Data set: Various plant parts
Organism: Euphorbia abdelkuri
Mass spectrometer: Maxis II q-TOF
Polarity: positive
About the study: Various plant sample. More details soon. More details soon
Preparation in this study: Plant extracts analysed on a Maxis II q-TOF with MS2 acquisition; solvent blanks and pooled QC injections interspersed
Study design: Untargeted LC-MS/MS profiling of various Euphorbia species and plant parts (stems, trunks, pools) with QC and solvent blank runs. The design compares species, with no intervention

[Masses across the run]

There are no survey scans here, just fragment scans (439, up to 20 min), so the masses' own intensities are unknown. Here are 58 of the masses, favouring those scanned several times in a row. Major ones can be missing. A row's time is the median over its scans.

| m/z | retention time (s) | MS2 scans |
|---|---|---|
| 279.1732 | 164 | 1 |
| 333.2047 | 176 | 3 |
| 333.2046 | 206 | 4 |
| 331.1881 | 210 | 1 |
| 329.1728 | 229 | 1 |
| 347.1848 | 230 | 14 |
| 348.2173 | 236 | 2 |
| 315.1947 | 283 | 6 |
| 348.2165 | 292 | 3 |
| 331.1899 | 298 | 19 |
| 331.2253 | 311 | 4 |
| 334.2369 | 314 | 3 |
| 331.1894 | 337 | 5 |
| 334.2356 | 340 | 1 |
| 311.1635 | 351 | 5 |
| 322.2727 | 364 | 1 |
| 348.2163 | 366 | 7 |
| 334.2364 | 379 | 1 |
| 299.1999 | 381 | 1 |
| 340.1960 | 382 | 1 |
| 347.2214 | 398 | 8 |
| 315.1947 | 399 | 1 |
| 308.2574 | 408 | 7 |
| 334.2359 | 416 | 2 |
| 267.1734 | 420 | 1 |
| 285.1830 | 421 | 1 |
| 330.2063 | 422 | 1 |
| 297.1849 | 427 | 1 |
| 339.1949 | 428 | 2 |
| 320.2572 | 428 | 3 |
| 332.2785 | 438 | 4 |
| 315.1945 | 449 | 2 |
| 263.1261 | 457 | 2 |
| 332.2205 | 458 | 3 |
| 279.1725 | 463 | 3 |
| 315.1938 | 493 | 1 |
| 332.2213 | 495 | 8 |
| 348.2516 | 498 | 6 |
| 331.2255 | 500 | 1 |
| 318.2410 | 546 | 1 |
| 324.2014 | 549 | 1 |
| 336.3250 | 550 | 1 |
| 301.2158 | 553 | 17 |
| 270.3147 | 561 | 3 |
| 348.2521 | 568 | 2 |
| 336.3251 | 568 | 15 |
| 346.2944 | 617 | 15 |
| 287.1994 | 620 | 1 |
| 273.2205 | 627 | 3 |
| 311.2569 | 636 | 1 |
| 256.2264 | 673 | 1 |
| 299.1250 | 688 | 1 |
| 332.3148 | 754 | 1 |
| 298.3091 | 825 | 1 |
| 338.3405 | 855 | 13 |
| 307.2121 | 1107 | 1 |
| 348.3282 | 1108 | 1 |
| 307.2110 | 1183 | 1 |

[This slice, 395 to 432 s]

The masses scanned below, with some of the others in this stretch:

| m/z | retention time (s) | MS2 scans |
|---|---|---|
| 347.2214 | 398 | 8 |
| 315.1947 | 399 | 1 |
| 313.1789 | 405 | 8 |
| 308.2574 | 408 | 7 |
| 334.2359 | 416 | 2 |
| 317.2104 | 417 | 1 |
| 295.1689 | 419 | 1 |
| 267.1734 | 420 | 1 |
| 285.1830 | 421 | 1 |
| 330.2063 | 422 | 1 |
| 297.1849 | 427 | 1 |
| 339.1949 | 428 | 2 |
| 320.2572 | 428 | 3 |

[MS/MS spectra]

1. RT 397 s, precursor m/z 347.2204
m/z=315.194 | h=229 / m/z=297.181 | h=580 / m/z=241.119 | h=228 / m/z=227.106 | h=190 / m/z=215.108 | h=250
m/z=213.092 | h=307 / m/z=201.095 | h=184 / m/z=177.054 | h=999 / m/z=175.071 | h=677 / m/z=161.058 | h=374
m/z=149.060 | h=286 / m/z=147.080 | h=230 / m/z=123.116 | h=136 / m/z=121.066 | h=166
Losses from the precursor: CH4O to 315.194. Ion formula probably C21H31O4+.

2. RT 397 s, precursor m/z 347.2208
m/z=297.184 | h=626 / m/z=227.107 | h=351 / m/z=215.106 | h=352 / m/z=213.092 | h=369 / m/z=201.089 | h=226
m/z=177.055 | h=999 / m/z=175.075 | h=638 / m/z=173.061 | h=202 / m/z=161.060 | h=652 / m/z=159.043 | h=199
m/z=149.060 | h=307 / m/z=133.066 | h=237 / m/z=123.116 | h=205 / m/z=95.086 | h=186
Fragment formulas: 297.184 C20H25O2+, 215.106 C14H15O2+, 177.055 C10H9O3+, 175.075 C11H11O2+, 161.060 C10H9O2+, 149.060 C9H9O2+. Ion formula probably C21H31O4+.

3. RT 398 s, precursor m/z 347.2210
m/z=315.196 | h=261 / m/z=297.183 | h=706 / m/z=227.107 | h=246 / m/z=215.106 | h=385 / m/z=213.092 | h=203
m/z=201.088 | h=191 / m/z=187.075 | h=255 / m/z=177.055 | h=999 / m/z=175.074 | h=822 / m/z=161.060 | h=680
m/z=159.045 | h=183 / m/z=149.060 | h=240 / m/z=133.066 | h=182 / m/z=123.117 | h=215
Losses from the precursor: CH4O to 315.196. Peaks explained: 297.183 C20H25O2+, 177.055 C10H9O3+, 175.074 C11H11O2+, 161.060 C10H9O2+. Ion formula probably C21H31O4+.

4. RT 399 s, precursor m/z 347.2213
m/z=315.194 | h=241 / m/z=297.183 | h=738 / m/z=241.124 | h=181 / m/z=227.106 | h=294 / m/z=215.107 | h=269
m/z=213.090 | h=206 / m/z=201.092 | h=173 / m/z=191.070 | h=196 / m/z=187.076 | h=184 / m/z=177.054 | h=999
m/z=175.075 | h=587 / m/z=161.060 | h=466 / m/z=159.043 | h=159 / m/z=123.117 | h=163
Losses from the precursor: CH4O to 315.194. Assigned product ions: 297.183 C20H25O2+, 177.054 C10H9O3+. Ion formula probably C21H31O4+.

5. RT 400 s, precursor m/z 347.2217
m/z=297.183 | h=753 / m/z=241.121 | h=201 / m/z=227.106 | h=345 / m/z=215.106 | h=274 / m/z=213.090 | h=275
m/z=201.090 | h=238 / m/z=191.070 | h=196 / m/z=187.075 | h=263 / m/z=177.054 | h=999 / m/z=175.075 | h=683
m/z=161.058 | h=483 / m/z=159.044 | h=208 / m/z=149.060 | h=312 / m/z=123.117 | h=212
Assigned ions: 297.183 C20H25O2+, 177.054 C10H9O3+, 175.075 C11H11O2+, 161.058 C10H9O2+. Ion formula probably C21H31O4+.

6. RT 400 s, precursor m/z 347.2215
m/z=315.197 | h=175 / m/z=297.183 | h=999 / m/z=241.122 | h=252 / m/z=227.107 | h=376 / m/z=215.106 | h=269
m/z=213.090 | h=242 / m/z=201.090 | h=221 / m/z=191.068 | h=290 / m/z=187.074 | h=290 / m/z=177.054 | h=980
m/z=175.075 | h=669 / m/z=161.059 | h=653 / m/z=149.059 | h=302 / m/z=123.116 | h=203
Losses from the precursor: CH4O to 315.197. Assigned ions: 297.183 C20H25O2+, 177.054 C10H9O3+. Ion formula probably C21H31O4+.

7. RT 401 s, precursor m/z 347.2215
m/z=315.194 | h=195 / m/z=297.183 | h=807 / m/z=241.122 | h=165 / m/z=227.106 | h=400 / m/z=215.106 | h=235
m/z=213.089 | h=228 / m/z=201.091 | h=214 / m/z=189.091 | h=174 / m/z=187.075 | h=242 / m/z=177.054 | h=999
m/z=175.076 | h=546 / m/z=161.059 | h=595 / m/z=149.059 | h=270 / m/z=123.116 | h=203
Losses from the precursor: CH4O to 315.194. Fragments: 297.183 C20H25O2+, 177.054 C10H9O3+, 175.076 C11H11O2+, 161.059 C10H9O2+. Ion formula probably C21H31O4+.

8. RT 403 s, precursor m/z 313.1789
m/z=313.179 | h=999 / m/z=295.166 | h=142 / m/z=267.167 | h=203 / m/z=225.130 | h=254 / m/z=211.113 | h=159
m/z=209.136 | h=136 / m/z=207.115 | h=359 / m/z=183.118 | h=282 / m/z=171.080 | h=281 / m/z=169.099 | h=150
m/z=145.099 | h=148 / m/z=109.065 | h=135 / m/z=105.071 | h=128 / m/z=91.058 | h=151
Losses from the precursor: H2O to 295.166. Fragment formulas: 207.115 C16H15+, 183.118 C14H15+, 171.080 C12H11O+. Ion formula probably C20H25O3+.

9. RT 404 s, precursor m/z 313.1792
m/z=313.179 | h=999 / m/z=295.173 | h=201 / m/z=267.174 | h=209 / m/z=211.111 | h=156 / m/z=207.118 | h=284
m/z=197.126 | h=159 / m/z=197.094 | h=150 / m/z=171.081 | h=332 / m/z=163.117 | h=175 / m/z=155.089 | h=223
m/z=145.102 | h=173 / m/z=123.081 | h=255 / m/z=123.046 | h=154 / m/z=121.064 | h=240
Losses from the precursor: CH2O2 to 267.174. The ion is C20H25O3+. This scan alone may not settle the call.

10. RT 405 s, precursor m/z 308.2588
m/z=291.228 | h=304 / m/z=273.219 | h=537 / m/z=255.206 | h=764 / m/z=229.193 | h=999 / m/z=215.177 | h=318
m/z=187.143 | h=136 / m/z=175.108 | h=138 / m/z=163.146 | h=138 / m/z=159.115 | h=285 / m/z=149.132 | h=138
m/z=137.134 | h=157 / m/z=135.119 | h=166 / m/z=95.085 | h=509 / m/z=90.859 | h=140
Losses from the precursor: H2O + NH3 to 273.219. Ion C19H34NO2+, likely [M+NH4]+ of C19H30O2; structure open. This scan alone may not settle the call.

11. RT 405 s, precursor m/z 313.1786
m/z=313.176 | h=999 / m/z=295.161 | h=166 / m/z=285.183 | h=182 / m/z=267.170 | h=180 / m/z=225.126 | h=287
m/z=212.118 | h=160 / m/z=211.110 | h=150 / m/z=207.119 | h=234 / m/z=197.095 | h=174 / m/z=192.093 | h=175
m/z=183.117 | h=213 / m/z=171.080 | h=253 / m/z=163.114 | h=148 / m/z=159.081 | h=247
Assigned ions: 225.126 C16H17O+, 207.119 C16H15+, 171.080 C12H11O+, 159.081 C11H11O+. The ion is C20H25O3+.

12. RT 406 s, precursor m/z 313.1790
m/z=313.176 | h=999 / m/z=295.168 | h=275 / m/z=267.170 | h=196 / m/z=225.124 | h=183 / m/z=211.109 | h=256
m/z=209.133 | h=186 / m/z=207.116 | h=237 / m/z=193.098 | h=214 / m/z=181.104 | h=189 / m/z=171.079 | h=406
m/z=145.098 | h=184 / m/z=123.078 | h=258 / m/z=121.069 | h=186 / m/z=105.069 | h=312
Losses from the precursor: H2O to 295.168. Assigned ions: 171.079 C12H11O+, 105.069 C8H9+. Ion C20H25O3+, likely [M+H]+ of C20H24O3; structure open.

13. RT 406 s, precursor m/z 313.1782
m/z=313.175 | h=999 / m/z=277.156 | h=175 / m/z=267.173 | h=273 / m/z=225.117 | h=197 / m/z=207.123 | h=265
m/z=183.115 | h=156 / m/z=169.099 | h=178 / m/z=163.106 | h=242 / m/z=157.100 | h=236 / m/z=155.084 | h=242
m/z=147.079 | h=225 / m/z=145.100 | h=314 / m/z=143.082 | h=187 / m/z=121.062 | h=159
Losses from the precursor: 2 H2O to 277.156, CH2O2 to 267.173. Assigned ions: 267.173 C19H23O+, 169.099 C13H13+, 157.100 C12H13+, 155.084 C12H11+, 147.079 C10H11O+, 145.100 C11H13+. The ion is C20H25O3+.

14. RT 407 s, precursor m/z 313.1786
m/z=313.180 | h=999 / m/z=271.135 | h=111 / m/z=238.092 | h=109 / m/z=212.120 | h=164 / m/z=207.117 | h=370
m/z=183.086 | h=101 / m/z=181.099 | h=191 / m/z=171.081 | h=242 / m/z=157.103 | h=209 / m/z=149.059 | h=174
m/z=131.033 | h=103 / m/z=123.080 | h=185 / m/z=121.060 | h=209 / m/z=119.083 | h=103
Fragments: 271.135 C17H19O3+, 207.117 C16H15+, 181.099 C14H13+, 171.081 C12H11O+, 149.059 C9H9O2+, 123.080 C8H11O+. Ion formula probably C20H25O3+.

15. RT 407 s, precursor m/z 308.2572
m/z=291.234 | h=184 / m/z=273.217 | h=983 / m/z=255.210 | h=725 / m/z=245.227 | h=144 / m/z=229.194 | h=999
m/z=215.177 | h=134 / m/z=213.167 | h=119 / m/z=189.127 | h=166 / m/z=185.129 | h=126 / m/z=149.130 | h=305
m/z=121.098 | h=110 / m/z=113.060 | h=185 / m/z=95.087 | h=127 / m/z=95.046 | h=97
Losses from the precursor: H2O + NH3 to 273.217. Peaks explained: 255.210 C19H27+, 229.194 C17H25+. Ion C19H34NO2+, likely [M+NH4]+ of C19H30O2; structure open.

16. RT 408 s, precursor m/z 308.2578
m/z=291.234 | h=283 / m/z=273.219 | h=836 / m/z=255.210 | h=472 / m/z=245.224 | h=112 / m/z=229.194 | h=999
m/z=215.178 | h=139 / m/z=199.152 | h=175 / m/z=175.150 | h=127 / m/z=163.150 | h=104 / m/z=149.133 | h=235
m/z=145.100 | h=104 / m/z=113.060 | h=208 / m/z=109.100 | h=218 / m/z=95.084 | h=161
Losses from the precursor: H2O + NH3 to 273.219. Assigned product ions: 291.234 C19H31O2+, 273.219 C19H29O+, 255.210 C19H27+, 229.194 C17H25+. Ion C19H34NO2+, likely [M+NH4]+ of C19H30O2; structure open.

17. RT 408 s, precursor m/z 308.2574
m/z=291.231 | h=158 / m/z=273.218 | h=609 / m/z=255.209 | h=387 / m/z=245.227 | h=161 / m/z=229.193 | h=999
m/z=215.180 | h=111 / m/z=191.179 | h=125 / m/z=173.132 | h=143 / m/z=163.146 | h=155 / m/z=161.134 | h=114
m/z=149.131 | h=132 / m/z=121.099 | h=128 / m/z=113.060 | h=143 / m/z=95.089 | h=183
Losses from the precursor: NH3 to 291.231, H2O + NH3 to 273.218. Fragments: 273.218 C19H29O+, 229.193 C17H25+. Ion C19H34NO2+, likely [M+NH4]+ of C19H30O2; structure open.

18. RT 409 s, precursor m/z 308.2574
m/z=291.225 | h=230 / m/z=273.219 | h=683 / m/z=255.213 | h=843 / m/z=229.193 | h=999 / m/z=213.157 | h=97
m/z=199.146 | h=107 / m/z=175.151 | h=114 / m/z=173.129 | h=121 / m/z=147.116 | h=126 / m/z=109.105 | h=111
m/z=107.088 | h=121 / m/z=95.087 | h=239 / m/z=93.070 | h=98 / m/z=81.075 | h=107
Losses from the precursor: H2O + NH3 to 273.219. Assigned product ions: 273.219 C19H29O+, 255.213 C19H27+, 229.193 C17H25+, 147.116 C11H15+, 95.087 C7H11+, 93.070 C7H9+. Ion C19H34NO2+, likely [M+NH4]+ of C19H30O2; structure open.

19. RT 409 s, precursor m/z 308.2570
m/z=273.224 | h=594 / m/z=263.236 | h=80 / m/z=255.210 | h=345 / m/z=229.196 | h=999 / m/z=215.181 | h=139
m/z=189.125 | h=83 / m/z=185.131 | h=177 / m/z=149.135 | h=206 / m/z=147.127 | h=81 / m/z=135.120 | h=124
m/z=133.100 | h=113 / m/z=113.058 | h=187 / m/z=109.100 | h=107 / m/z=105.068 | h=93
Assigned product ions: 273.224 C19H29O+, 229.196 C17H25+. Ion C19H34NO2+, likely [M+NH4]+ of C19H30O2; structure open.

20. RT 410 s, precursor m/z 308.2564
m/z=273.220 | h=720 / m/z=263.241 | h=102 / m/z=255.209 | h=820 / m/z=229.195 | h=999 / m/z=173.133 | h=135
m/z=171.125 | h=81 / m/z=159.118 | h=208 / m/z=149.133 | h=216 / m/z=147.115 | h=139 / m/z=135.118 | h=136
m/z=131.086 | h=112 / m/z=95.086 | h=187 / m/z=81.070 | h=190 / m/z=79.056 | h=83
Losses from the precursor: H2O + NH3 to 273.220. Peaks explained: 273.220 C19H29O+, 255.209 C19H27+, 229.195 C17H25+. Ion C19H34NO2+, likely [M+NH4]+ of C19H30O2; structure open.

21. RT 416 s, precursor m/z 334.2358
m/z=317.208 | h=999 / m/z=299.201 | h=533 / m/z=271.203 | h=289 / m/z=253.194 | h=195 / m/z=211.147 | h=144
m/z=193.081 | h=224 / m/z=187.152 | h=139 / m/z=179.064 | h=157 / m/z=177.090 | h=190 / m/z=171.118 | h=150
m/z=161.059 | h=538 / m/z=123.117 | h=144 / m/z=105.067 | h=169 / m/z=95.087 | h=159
Peaks explained: 317.208 C20H29O3+, 299.201 C20H27O2+, 161.059 C10H9O2+. Ion C20H32NO3+, likely [M+NH4]+ of C20H28O3; structure open.

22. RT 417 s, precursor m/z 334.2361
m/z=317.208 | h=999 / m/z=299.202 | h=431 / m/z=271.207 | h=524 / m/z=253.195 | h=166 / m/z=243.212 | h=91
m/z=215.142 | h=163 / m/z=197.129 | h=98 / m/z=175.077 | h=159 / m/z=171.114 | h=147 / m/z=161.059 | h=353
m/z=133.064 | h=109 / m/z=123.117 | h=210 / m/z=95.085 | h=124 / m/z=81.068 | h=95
Ion C20H32NO3+, likely [M+NH4]+ of C20H28O3; structure open.

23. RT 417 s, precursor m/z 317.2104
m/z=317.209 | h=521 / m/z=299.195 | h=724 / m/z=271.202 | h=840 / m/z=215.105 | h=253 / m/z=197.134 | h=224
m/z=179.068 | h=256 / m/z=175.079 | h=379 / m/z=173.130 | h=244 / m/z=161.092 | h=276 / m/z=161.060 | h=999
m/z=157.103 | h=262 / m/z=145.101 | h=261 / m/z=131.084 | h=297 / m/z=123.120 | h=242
Likely calcium adduct ion: CaC17H34ONa+.

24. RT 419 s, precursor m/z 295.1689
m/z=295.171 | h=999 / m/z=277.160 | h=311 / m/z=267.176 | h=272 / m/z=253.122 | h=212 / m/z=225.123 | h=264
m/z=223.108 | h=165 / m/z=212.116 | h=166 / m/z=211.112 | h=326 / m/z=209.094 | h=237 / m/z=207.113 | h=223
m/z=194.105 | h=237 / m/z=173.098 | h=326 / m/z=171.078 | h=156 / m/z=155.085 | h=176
Losses from the precursor: H2O to 277.160, C3H6 to 253.122. Ion formula probably C20H23O2+. This scan alone may not settle the call.

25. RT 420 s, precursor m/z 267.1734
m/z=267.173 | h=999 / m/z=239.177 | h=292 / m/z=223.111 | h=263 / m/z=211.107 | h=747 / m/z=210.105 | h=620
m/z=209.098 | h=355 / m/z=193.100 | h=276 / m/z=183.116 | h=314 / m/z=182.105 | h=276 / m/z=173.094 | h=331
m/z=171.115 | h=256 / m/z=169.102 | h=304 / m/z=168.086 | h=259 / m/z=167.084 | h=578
Losses from the precursor: CO to 239.177. Fragment formulas: 183.116 C14H15+, 173.094 C12H13O+, 169.102 C13H13+, 167.084 C13H11+. Ion formula probably C19H23O+.

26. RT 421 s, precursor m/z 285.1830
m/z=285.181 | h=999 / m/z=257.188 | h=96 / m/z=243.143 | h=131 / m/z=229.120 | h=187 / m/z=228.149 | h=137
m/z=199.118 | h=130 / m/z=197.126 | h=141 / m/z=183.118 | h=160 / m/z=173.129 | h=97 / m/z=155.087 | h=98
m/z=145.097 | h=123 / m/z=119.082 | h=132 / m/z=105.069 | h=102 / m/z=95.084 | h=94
Losses from the precursor: CO to 257.188, C4H8 to 229.120. Ion formula probably C19H25O2+.

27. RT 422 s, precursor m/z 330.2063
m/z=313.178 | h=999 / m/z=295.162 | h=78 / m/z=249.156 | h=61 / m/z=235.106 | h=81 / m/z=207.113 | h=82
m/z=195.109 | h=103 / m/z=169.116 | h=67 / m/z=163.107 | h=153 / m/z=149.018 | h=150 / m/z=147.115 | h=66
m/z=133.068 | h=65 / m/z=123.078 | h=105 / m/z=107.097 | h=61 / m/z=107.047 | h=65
The ion is C20H28NO3+. Another ion of the same compound would help confirm this.

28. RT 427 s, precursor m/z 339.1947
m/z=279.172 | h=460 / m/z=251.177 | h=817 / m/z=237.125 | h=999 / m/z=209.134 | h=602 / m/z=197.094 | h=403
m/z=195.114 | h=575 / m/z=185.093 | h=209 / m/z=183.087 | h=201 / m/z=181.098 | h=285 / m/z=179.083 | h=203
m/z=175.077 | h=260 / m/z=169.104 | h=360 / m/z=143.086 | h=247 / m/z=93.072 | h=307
Losses from the precursor: C2H4O2 to 279.172. Ion formula probably C22H27O3+.

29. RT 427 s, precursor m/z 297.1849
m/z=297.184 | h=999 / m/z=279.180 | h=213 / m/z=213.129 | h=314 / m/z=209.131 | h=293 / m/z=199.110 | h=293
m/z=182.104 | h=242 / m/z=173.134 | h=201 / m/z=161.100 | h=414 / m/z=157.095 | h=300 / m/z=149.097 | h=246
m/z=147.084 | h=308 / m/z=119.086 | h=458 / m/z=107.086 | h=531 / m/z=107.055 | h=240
Assigned product ions: 213.129 C15H17O+, 199.110 C14H15O+, 119.086 C9H11+, 107.086 C8H11+. Ion formula probably C20H25O2+.

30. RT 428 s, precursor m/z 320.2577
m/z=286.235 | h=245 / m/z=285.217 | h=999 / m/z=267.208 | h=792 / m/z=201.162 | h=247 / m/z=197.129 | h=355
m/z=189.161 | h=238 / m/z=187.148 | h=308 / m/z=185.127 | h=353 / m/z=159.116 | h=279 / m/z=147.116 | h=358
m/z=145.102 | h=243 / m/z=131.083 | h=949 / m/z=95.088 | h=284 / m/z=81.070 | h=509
Fragment formulas: 267.208 C20H27+, 201.162 C15H21+, 187.148 C14H19+, 159.116 C12H15+, 147.116 C11H15+, 81.070 C6H9+. Ion C20H34NO2+, likely [M+NH4]+ of C20H30O2; structure open.

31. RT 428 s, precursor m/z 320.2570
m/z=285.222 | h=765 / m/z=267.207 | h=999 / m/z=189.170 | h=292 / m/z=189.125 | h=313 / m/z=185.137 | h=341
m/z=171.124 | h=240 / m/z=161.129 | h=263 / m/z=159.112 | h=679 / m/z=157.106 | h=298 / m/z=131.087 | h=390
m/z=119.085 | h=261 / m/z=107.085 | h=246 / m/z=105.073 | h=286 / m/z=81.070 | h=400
Fragment formulas: 285.222 C20H29O+, 189.125 C13H17O+, 81.070 C6H9+. The ion is C20H34NO2+. Much of the strong signal is not assigned to this ion.

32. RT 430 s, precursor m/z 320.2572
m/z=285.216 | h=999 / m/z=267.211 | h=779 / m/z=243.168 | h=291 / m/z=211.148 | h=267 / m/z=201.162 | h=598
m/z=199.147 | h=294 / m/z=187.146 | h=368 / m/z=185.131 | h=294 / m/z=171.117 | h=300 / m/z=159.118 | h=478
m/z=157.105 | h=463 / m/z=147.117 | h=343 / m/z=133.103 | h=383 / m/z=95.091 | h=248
Ion C20H34NO2+, likely [M+NH4]+ of C20H30O2; structure open.

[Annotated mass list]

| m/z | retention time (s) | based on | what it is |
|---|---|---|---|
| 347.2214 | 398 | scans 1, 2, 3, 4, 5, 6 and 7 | tentatively C21H31O4+ |
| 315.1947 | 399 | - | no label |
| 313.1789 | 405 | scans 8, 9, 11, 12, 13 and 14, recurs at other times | probably C20H24O3 [M+H]+ (perhaps background, or a peak's tail) |
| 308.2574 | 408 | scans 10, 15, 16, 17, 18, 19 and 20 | probably C19H30O2 [M+NH4]+ |
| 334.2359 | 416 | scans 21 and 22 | probably C20H28O3 [M+NH4]+ |
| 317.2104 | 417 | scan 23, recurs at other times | probably a calcium adduct ion (perhaps background, or a peak's tail) |
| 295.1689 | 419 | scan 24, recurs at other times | tentatively C20H23O2+ (perhaps background, or a peak's tail) |
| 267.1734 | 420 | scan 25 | tentatively C19H23O+ |
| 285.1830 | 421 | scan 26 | tentatively C19H25O2+ |
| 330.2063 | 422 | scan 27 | probably C20H28NO3+ |
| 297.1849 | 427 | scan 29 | tentatively C20H25O2+ |
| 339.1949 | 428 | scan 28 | tentatively C22H27O3+ |
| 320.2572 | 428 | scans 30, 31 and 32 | probably C20H30O2 [M+NH4]+ |